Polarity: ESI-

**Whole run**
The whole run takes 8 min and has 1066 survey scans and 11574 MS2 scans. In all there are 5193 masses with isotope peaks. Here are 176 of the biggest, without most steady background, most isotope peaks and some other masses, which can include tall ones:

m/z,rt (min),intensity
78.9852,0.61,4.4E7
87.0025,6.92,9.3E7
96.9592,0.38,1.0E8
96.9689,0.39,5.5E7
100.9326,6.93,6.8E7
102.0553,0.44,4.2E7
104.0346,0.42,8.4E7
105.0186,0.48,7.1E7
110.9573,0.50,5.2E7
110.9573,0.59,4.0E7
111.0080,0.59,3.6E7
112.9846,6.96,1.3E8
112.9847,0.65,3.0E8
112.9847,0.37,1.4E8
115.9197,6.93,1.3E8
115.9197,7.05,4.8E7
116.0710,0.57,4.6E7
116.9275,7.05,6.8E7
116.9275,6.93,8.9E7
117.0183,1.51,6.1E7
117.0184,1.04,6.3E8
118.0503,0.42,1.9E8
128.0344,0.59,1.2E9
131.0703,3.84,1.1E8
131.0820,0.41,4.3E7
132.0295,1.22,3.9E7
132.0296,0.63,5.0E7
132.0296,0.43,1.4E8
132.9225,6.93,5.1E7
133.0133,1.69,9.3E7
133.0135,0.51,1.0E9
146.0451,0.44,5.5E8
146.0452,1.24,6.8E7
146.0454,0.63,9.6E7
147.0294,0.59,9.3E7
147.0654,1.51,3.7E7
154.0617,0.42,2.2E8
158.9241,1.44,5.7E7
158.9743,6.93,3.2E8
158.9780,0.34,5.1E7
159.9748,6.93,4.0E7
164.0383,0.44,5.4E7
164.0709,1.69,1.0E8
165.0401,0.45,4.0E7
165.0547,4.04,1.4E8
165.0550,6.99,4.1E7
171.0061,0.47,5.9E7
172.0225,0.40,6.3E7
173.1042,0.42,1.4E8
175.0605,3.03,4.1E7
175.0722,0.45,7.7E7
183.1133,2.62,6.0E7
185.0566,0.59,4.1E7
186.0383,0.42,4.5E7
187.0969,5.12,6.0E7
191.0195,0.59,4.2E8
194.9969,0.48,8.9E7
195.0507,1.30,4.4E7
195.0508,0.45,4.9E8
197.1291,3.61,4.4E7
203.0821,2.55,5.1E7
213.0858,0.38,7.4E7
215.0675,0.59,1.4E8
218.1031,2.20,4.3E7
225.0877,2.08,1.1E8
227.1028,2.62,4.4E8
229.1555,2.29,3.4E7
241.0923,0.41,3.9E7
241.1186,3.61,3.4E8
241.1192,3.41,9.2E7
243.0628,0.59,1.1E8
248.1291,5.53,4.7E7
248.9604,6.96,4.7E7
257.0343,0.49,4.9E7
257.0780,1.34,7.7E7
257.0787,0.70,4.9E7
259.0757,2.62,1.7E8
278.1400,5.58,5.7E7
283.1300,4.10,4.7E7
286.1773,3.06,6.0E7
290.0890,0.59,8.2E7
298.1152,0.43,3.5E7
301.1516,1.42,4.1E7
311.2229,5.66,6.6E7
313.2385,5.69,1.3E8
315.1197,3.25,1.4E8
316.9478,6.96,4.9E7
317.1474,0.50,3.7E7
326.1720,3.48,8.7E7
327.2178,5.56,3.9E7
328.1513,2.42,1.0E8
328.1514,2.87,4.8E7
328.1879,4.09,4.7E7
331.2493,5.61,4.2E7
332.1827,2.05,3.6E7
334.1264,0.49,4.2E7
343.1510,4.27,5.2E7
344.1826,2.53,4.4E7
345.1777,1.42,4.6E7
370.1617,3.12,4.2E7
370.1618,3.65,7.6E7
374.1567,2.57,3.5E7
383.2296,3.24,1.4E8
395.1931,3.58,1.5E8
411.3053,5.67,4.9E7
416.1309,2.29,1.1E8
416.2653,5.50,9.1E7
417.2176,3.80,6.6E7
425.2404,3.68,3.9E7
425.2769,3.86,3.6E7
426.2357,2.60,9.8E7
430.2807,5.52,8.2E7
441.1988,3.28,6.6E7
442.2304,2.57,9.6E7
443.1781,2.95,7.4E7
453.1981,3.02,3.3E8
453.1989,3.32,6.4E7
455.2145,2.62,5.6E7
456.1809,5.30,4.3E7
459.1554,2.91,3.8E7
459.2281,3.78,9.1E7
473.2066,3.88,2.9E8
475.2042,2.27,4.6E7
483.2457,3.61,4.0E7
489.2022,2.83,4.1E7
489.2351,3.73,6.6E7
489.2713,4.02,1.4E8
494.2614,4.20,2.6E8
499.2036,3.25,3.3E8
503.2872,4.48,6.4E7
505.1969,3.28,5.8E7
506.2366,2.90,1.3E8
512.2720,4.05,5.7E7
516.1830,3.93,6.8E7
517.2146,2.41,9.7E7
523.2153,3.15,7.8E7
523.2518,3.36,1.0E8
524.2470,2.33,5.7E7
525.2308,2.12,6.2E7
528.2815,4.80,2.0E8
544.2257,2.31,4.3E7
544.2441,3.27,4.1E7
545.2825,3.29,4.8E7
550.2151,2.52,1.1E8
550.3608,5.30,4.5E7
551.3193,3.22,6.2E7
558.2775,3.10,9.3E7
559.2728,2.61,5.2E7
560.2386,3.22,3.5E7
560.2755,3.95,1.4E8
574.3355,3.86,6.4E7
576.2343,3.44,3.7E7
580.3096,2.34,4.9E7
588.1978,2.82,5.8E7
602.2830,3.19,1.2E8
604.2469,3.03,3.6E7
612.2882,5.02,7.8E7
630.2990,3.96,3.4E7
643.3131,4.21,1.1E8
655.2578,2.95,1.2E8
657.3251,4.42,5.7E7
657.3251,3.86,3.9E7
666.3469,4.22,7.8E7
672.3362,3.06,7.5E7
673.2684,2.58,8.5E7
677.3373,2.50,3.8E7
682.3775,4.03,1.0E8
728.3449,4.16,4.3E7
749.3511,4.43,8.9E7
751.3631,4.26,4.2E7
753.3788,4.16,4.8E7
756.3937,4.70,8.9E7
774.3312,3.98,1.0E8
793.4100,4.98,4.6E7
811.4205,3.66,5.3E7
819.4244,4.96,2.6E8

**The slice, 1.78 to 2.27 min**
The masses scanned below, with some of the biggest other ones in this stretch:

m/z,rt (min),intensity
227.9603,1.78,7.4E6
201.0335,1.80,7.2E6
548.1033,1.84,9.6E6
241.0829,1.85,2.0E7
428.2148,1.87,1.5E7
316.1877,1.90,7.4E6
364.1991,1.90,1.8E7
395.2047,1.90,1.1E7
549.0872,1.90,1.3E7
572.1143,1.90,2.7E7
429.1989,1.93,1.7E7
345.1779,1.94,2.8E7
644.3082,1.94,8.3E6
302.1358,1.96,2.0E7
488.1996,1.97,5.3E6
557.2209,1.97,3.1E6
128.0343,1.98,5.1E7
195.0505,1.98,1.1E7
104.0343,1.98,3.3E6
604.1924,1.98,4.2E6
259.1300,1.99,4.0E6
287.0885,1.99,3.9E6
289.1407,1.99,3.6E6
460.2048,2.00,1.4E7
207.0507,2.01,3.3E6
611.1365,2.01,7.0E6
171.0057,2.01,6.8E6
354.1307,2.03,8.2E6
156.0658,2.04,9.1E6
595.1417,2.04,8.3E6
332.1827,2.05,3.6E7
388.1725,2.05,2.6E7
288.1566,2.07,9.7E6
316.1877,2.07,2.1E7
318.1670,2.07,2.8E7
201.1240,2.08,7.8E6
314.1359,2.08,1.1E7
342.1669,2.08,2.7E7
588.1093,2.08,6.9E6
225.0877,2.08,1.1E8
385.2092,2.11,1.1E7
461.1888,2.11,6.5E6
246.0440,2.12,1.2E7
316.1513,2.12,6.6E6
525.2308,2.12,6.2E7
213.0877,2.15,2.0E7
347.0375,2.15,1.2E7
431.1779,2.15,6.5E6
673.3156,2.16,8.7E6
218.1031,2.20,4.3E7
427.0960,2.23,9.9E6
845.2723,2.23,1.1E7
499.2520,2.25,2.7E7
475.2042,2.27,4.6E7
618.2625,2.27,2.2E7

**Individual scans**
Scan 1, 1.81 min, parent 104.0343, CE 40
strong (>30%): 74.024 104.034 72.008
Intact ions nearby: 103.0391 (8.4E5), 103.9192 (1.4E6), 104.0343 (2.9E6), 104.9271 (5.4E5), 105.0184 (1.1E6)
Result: Tentative composition C3H6NO3-.
Fragment ions: 72.008 C2H2NO2-; 74.024 C2H4NO2-; 104.034 precursor
Candidates for C3H7NO3 [M-H]-, with the chance of each: SERINE, NC(CO)C(=O)O, p=0.39; other, p=0.61

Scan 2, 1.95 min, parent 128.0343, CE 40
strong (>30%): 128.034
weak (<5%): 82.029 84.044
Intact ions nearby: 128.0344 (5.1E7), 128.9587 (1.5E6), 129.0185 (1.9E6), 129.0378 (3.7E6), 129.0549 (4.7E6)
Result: Ion formula C5H6NO3-; adduct and structure open. Class: Carboxylic acids and derivatives.
Fragment ions: 82.029 C4H4NO-; 84.044 C4H6NO-; 128.034 precursor

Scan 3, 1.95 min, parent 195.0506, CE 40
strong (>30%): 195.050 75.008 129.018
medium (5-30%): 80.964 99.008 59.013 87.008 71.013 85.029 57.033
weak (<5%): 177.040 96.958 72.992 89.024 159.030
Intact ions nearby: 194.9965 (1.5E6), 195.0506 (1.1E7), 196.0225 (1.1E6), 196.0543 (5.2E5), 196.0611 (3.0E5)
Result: [M-H]- of C6H12O7. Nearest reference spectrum Gluconic acid, O=C(O)C(O)C(O)C(O)C(O)CO; the fit is partial, so an isomer is as likely. Compound class: Organic oxygen compounds > Organooxygen compounds.
Fragment ions: 57.033 C3H5O-; 59.013 C2H3O2-; 71.013 C3H3O2-; 72.992 C2HO3-; 75.008 C2H3O3-; 85.029 C4H5O2-; 87.008 C3H3O3-; 89.024 C3H5O3-; 99.008 C4H3O3-; 129.018 C5H5O4-; 159.030 C6H7O5-; 177.040 C6H9O6-; 195.050 precursor

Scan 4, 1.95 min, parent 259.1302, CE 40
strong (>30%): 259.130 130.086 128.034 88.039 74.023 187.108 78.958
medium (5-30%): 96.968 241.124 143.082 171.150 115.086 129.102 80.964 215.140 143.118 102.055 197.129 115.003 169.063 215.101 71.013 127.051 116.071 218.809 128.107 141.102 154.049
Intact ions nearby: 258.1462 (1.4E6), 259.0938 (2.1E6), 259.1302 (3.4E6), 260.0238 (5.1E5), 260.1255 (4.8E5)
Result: Ion formula C11H19N2O5-; adduct and structure open. Class: Carboxylic acids and derivatives.
Fragment ions: 71.013 C3H3O2-; 74.023 C2H4NO2-; 88.039 C3H6NO2-; 102.055 C4H8NO2-; 115.003 C4H3O4-; 115.086 C5H11N2O-; 116.071 C5H10NO2-; 127.051 C5H7N2O2-; 128.034 C5H6NO3-; 128.107 C7H14NO-; 129.102 C6H13N2O-; 130.086 C6H12NO2-; 141.102 C7H13N2O-; 143.082 C6H11N2O2-; 143.118 C7H15N2O-; 154.049 C7H8NO3-; 171.150 C9H19N2O-; 187.108 C8H15N2O3-; 197.129 C10H17N2O2-; 215.101 C9H15N2O4-; 259.130 precursor

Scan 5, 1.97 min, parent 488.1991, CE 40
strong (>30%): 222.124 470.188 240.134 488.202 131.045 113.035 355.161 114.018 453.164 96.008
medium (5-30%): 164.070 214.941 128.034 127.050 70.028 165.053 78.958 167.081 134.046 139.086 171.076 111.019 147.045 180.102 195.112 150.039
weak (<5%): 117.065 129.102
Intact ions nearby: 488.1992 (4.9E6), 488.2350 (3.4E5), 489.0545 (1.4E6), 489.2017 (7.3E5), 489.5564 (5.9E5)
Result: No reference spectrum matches. Candidate ion formulas, none certain: C24H30N3O8-, score 0.17. By mass alone: 114.018 C4H4NO3-, 96.008 C4H2NO2-, 70.028 C3H4NO-.

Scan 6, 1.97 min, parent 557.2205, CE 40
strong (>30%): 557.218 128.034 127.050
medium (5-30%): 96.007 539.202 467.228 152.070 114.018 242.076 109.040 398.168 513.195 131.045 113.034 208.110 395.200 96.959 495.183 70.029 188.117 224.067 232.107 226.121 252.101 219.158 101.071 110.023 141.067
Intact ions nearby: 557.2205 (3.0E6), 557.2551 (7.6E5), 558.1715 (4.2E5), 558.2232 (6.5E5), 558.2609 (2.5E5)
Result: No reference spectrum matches. No confident formula. By mass alone: 128.034 C5H6NO3-, 114.018 C4H4NO3-, 113.034 C4H5N2O2-, 101.071 C4H9N2O-, 70.029 C3H4NO-.

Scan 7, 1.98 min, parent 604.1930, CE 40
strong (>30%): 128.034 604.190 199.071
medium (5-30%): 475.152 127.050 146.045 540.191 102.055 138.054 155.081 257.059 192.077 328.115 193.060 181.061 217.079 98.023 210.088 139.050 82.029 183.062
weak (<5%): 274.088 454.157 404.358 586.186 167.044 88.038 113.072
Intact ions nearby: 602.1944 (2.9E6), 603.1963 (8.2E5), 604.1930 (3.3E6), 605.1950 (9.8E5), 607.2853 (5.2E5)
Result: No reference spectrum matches. Candidate ion formulas, none certain: C31H30N3O10-, score 0.22. By mass alone: 128.034 C5H6NO3-, 102.055 C4H8NO2-.

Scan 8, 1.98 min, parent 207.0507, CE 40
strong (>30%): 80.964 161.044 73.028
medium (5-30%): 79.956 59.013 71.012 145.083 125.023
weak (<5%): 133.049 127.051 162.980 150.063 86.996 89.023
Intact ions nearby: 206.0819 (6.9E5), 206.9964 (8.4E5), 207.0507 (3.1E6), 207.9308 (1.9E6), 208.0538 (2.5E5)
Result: Ion formula C7H11O7-; adduct and structure open.
Fragment ions: 59.013 C2H3O2-; 71.012 C3H3O2-; 73.028 C3H5O2-; 125.023 C6H5O3-; 133.049 C5H9O4-; 161.044 C6H9O5-

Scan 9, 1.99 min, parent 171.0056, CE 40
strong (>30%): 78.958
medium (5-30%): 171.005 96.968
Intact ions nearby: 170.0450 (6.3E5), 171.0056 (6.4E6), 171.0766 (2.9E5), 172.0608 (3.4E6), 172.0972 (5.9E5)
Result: Likely formula C3H9O6P ([M-H]-, ion C3H8O6P-).
Fragment ions: 78.958 O3P-; 96.968 H2O4P-; 171.005 precursor
Candidates for C3H9O6P [M-H]-, with the chance of each: Glycerol 3-phosphate, O=P(O)(O)OCC(O)CO, p=0.14; Glycerol 2-phosphate, O=P(O)(O)OC(CO)CO, p=0.06; 1,1-dihydroxypropan-2-yl dihydrogen phosphate, CC(OP(=O)(O)O)C(O)O, p=0.05; other, p=0.75

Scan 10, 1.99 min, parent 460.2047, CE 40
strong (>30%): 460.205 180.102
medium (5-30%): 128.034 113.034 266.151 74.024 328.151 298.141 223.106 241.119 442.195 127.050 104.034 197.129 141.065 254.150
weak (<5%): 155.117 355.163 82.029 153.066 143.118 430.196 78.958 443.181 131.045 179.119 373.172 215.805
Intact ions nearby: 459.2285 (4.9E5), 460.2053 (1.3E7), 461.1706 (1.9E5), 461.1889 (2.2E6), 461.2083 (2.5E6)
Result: Likely magnesium adduct ion: MgC16H38NO10S-.

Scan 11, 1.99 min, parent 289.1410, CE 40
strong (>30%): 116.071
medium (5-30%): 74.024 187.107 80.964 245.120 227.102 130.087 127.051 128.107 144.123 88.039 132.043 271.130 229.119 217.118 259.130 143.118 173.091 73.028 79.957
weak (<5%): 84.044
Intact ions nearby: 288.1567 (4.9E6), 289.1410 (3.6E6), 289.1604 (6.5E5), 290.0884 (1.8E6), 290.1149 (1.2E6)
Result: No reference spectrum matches. Candidate ion formulas, none certain: C13H17N6O2-, score 0.65; C12H21N2O6-, score 0.35. If C13H17N6O2-: peaks explained: 271.130 C13H15N6O-, 259.130 C12H15N6O-, 229.119 C11H13N6-, 227.102 C11H11N6-, 217.118 C10H13N6-, 130.087 C6H12NO2-, 128.107 C7H14NO-, 127.051 C5H7N2O2-, 116.071 C5H10NO2-, 88.039 C3H6NO2-, 84.044 C4H6NO-, 74.024 C2H4NO2-. Losses from the precursor: H2O to 271.130.

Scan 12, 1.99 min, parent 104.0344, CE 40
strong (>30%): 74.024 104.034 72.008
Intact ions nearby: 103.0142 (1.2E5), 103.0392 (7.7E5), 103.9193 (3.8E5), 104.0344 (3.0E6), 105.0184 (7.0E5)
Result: Likely formula C3H7NO3 ([M-H]-, ion C3H6NO3-).
Fragment ions: 72.008 C2H2NO2-; 74.024 C2H4NO2-; 104.034 precursor
Candidates for C3H7NO3 [M-H]-, with the chance of each: SERINE, NC(CO)C(=O)O, p=0.41; 2,3-dihydroxypropanamide, NC(=O)C(O)CO, p=0.05; other, p=0.54

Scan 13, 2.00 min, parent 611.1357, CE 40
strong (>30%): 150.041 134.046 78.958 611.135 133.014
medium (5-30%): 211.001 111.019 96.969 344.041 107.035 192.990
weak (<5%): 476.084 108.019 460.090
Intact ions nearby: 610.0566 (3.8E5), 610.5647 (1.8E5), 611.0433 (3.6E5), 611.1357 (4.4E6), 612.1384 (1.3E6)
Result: Tentatively Nc1nc2c(ncn2C2OC(COP(=O)(O)OC3C(CO)OC(n4cnc5c(N)ncnc54)C3O)C(O)C2O)c(=O)[nH]1 or a related isomer (C20H25N10O11P, [M-H]-). Class: Purine nucleotides.
Fragment ions: 78.958 O3P-; 96.969 H2O4P-; 108.019 C4H2N3O-; 111.019 C4H3N2O2-; 150.041 C5H4N5O-; 611.135 precursor
Candidates for C20H25N10O11P [M-H]-, with the chance of each: Nc1nc2c(ncn2C2OC(COP(=O)(O)OC3C(CO)OC(n4cnc5c(N)ncnc54)C3O)C(O)C2O)c(=O)[nH]1, p=0.24; Nc1nc2c(ncn2C2OC(CO)C(O)C2OP(=O)(O)OCC2OC(n3cnc4c(N)ncnc43)C(O)C2O)c(=O)[nH]1, p=0.17; Nc1nc2c(ncn2C2OC(CO)C(OP(=O)(O)OCC3OC(n4cnc5c(N)ncnc54)C(O)C3O)C2O)c(=O)[nH]1, p=0.11; other, p=0.48

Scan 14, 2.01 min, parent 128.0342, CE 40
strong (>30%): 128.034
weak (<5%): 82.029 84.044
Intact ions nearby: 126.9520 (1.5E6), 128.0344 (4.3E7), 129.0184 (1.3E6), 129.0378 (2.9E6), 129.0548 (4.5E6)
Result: Ion formula C5H6NO3-; adduct and structure open. Class: Carboxylic acids and derivatives. Possibly formed in the source.
Fragment ions: 82.029 C4H4NO-; 84.044 C4H6NO-; 128.034 precursor

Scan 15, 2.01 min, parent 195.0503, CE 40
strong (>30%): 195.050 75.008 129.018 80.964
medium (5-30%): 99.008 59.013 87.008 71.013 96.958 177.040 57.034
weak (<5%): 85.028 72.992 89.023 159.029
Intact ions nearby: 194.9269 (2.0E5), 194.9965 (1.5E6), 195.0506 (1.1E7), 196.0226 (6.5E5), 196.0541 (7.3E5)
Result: Tentative: Gluconic acid (C6H12O7, [M-H]-), O=C(O)C(O)C(O)C(O)C(O)CO, or a close isomer. Isomers are not excluded. Belongs to Organooxygen compounds.
Fragment ions: 57.034 C3H5O-; 59.013 C2H3O2-; 71.013 C3H3O2-; 72.992 C2HO3-; 75.008 C2H3O3-; 85.028 C4H5O2-; 87.008 C3H3O3-; 89.023 C3H5O3-; 99.008 C4H3O3-; 129.018 C5H5O4-; 159.029 C6H7O5-; 177.040 C6H9O6-; 195.050 precursor

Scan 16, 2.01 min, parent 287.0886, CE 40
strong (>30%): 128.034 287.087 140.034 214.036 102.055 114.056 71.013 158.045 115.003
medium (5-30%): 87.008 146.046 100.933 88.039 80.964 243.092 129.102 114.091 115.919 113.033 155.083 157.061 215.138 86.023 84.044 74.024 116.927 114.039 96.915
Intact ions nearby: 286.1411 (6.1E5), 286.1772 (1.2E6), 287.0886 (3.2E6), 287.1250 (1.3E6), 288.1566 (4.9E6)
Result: Ion formula C11H15N2O7-; adduct and structure open. Class: Carboxylic acids and derivatives.
Fragment ions: 71.013 C3H3O2-; 74.024 C2H4NO2-; 84.044 C4H6NO-; 86.023 C3H4NO2-; 87.008 C3H3O3-; 88.039 C3H6NO2-; 102.055 C4H8NO2-; 113.033 C4H5N2O2-; 114.056 C5H8NO2-; 114.091 C6H12NO-; 115.003 C4H3O4-; 128.034 C5H6NO3-; 140.034 C6H6NO3-; 146.046 C5H8NO4-; 157.061 C6H9N2O3-; 158.045 C6H8NO4-; 287.087 precursor

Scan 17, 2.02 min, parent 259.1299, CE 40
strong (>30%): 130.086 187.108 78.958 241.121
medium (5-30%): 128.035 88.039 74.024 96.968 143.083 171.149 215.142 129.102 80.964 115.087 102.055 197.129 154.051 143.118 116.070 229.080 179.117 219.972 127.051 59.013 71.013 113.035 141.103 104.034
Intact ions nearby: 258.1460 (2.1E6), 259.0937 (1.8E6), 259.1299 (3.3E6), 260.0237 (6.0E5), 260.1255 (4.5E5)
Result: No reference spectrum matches. No confident formula. Losses from the precursor: C5H7NO3 to 130.086. By mass alone: 141.103 C7H13N2O-, 128.035 C5H6NO3-, 116.070 C5H10NO2-, 115.087 C5H11N2O-, 104.034 C3H6NO3-, 102.055 C4H8NO2-, 88.039 C3H6NO2-, 74.024 C2H4NO2-, 71.013 C3H3O2-, 59.013 C2H3O2-. Often a marker: 74.024 (glycinate); isomers are possible.

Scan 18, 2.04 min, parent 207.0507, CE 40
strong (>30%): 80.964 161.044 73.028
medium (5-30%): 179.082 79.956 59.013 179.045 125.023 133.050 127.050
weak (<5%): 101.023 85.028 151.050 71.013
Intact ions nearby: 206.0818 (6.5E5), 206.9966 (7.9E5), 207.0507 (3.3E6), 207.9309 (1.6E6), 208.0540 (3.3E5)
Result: Ion formula C7H11O7-; adduct and structure open.
Fragment ions: 59.013 C2H3O2-; 73.028 C3H5O2-; 85.028 C4H5O2-; 101.023 C4H5O3-; 125.023 C6H5O3-; 133.050 C5H9O4-; 161.044 C6H9O5-

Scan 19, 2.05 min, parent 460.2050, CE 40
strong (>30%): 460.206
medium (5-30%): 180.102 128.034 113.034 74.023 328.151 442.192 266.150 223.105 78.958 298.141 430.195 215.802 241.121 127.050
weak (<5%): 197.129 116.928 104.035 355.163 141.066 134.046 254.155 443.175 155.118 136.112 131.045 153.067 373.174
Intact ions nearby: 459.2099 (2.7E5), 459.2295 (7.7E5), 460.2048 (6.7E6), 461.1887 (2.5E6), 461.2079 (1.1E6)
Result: Likely magnesium adduct ion: MgC16H38NO10S-.

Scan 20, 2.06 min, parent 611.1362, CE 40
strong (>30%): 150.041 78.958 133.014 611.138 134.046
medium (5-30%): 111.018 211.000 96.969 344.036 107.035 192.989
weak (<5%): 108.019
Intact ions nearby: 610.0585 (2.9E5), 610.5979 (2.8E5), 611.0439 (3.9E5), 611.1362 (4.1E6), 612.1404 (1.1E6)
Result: Tentatively Nc1nc2c(ncn2C2OC(COP(=O)(O)OC3C(CO)OC(n4cnc5c(N)ncnc54)C3O)C(O)C2O)c(=O)[nH]1 or a related isomer (C20H25N10O11P, [M-H]-). Class: Purine nucleotides.
Fragment ions: 78.958 O3P-; 96.969 H2O4P-; 108.019 C4H2N3O-; 111.018 C4H3N2O2-; 150.041 C5H4N5O-; 192.989 C5H6O6P-; 611.138 precursor
Candidates for C20H25N10O11P [M-H]-, with the chance of each: Nc1nc2c(ncn2C2OC(COP(=O)(O)OC3C(CO)OC(n4cnc5c(N)ncnc54)C3O)C(O)C2O)c(=O)[nH]1, p=0.24; Nc1nc2c(ncn2C2OC(CO)C(O)C2OP(=O)(O)OCC2OC(n3cnc4c(N)ncnc43)C(O)C2O)c(=O)[nH]1, p=0.17; Nc1nc2c(ncn2C2OC(CO)C(OP(=O)(O)OCC3OC(n4cnc5c(N)ncnc54)C(O)C3O)C2O)c(=O)[nH]1, p=0.11; other, p=0.48

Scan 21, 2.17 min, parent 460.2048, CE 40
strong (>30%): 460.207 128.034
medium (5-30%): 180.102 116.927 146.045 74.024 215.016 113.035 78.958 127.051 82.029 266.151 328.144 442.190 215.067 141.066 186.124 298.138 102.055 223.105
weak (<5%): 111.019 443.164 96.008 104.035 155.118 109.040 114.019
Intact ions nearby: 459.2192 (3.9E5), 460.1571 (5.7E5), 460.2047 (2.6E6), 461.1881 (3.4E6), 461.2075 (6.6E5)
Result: Likely magnesium adduct ion: MgC16H38NO10S-.

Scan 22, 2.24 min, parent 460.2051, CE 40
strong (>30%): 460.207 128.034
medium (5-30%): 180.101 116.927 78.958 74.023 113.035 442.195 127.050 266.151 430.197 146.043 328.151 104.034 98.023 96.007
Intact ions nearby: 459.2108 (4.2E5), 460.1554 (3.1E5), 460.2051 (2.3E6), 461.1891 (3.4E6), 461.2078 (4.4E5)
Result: Likely magnesium adduct ion: MgC16H38NO10S-.

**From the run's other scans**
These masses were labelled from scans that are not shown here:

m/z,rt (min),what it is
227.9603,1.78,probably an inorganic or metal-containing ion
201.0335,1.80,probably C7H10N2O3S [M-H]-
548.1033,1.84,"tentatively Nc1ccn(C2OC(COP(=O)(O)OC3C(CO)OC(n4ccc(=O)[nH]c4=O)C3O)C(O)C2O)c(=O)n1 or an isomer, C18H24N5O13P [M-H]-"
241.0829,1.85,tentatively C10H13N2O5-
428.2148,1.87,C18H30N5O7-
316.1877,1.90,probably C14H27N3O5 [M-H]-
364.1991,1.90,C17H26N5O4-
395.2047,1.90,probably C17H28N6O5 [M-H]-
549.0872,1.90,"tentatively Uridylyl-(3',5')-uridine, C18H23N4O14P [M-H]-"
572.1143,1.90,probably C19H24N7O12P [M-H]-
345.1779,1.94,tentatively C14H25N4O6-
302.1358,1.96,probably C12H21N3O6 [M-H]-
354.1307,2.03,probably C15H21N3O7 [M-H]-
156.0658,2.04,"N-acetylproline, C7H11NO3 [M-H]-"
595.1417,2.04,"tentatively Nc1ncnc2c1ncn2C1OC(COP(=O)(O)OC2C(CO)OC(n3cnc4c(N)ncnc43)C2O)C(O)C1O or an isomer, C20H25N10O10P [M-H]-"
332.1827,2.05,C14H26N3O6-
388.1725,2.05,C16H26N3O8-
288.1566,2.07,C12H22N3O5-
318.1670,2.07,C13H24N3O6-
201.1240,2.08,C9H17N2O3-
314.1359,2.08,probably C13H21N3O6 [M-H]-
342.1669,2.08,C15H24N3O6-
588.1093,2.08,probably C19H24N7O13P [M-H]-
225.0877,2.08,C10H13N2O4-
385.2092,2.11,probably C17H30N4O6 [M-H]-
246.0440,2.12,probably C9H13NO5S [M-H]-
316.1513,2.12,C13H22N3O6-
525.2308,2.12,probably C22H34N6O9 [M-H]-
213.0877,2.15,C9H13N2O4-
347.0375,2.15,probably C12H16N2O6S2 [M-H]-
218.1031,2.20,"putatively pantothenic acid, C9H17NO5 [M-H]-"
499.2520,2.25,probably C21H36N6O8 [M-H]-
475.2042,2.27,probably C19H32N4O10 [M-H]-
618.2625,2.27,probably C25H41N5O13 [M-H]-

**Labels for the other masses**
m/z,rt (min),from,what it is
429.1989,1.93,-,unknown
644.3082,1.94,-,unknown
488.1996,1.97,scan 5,unknown
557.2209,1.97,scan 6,unknown
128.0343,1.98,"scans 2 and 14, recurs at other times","C5H6NO3- (perhaps background, or a peak's tail)"
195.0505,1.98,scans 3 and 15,"tentatively Gluconic acid or an isomer, C6H12O7 [M-H]-"
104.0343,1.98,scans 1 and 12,probably C3H7NO3 [M-H]-
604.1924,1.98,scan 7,unknown
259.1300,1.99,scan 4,C11H19N2O5-
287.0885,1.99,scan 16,C11H15N2O7-
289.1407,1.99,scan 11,unknown
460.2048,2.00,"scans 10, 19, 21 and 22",probably a magnesium adduct ion
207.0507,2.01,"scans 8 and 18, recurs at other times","C7H11O7- (perhaps background, or a peak's tail)"
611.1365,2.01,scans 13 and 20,"tentatively Nc1nc2c(ncn2C2OC(COP(=O)(O)OC3C(CO)OC(n4cnc5c(N)ncnc54)C3O)C(O)C2O)c(=O)[nH]1 or an isomer, C20H25N10O11P [M-H]-"
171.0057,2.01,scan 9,probably C3H9O6P [M-H]-
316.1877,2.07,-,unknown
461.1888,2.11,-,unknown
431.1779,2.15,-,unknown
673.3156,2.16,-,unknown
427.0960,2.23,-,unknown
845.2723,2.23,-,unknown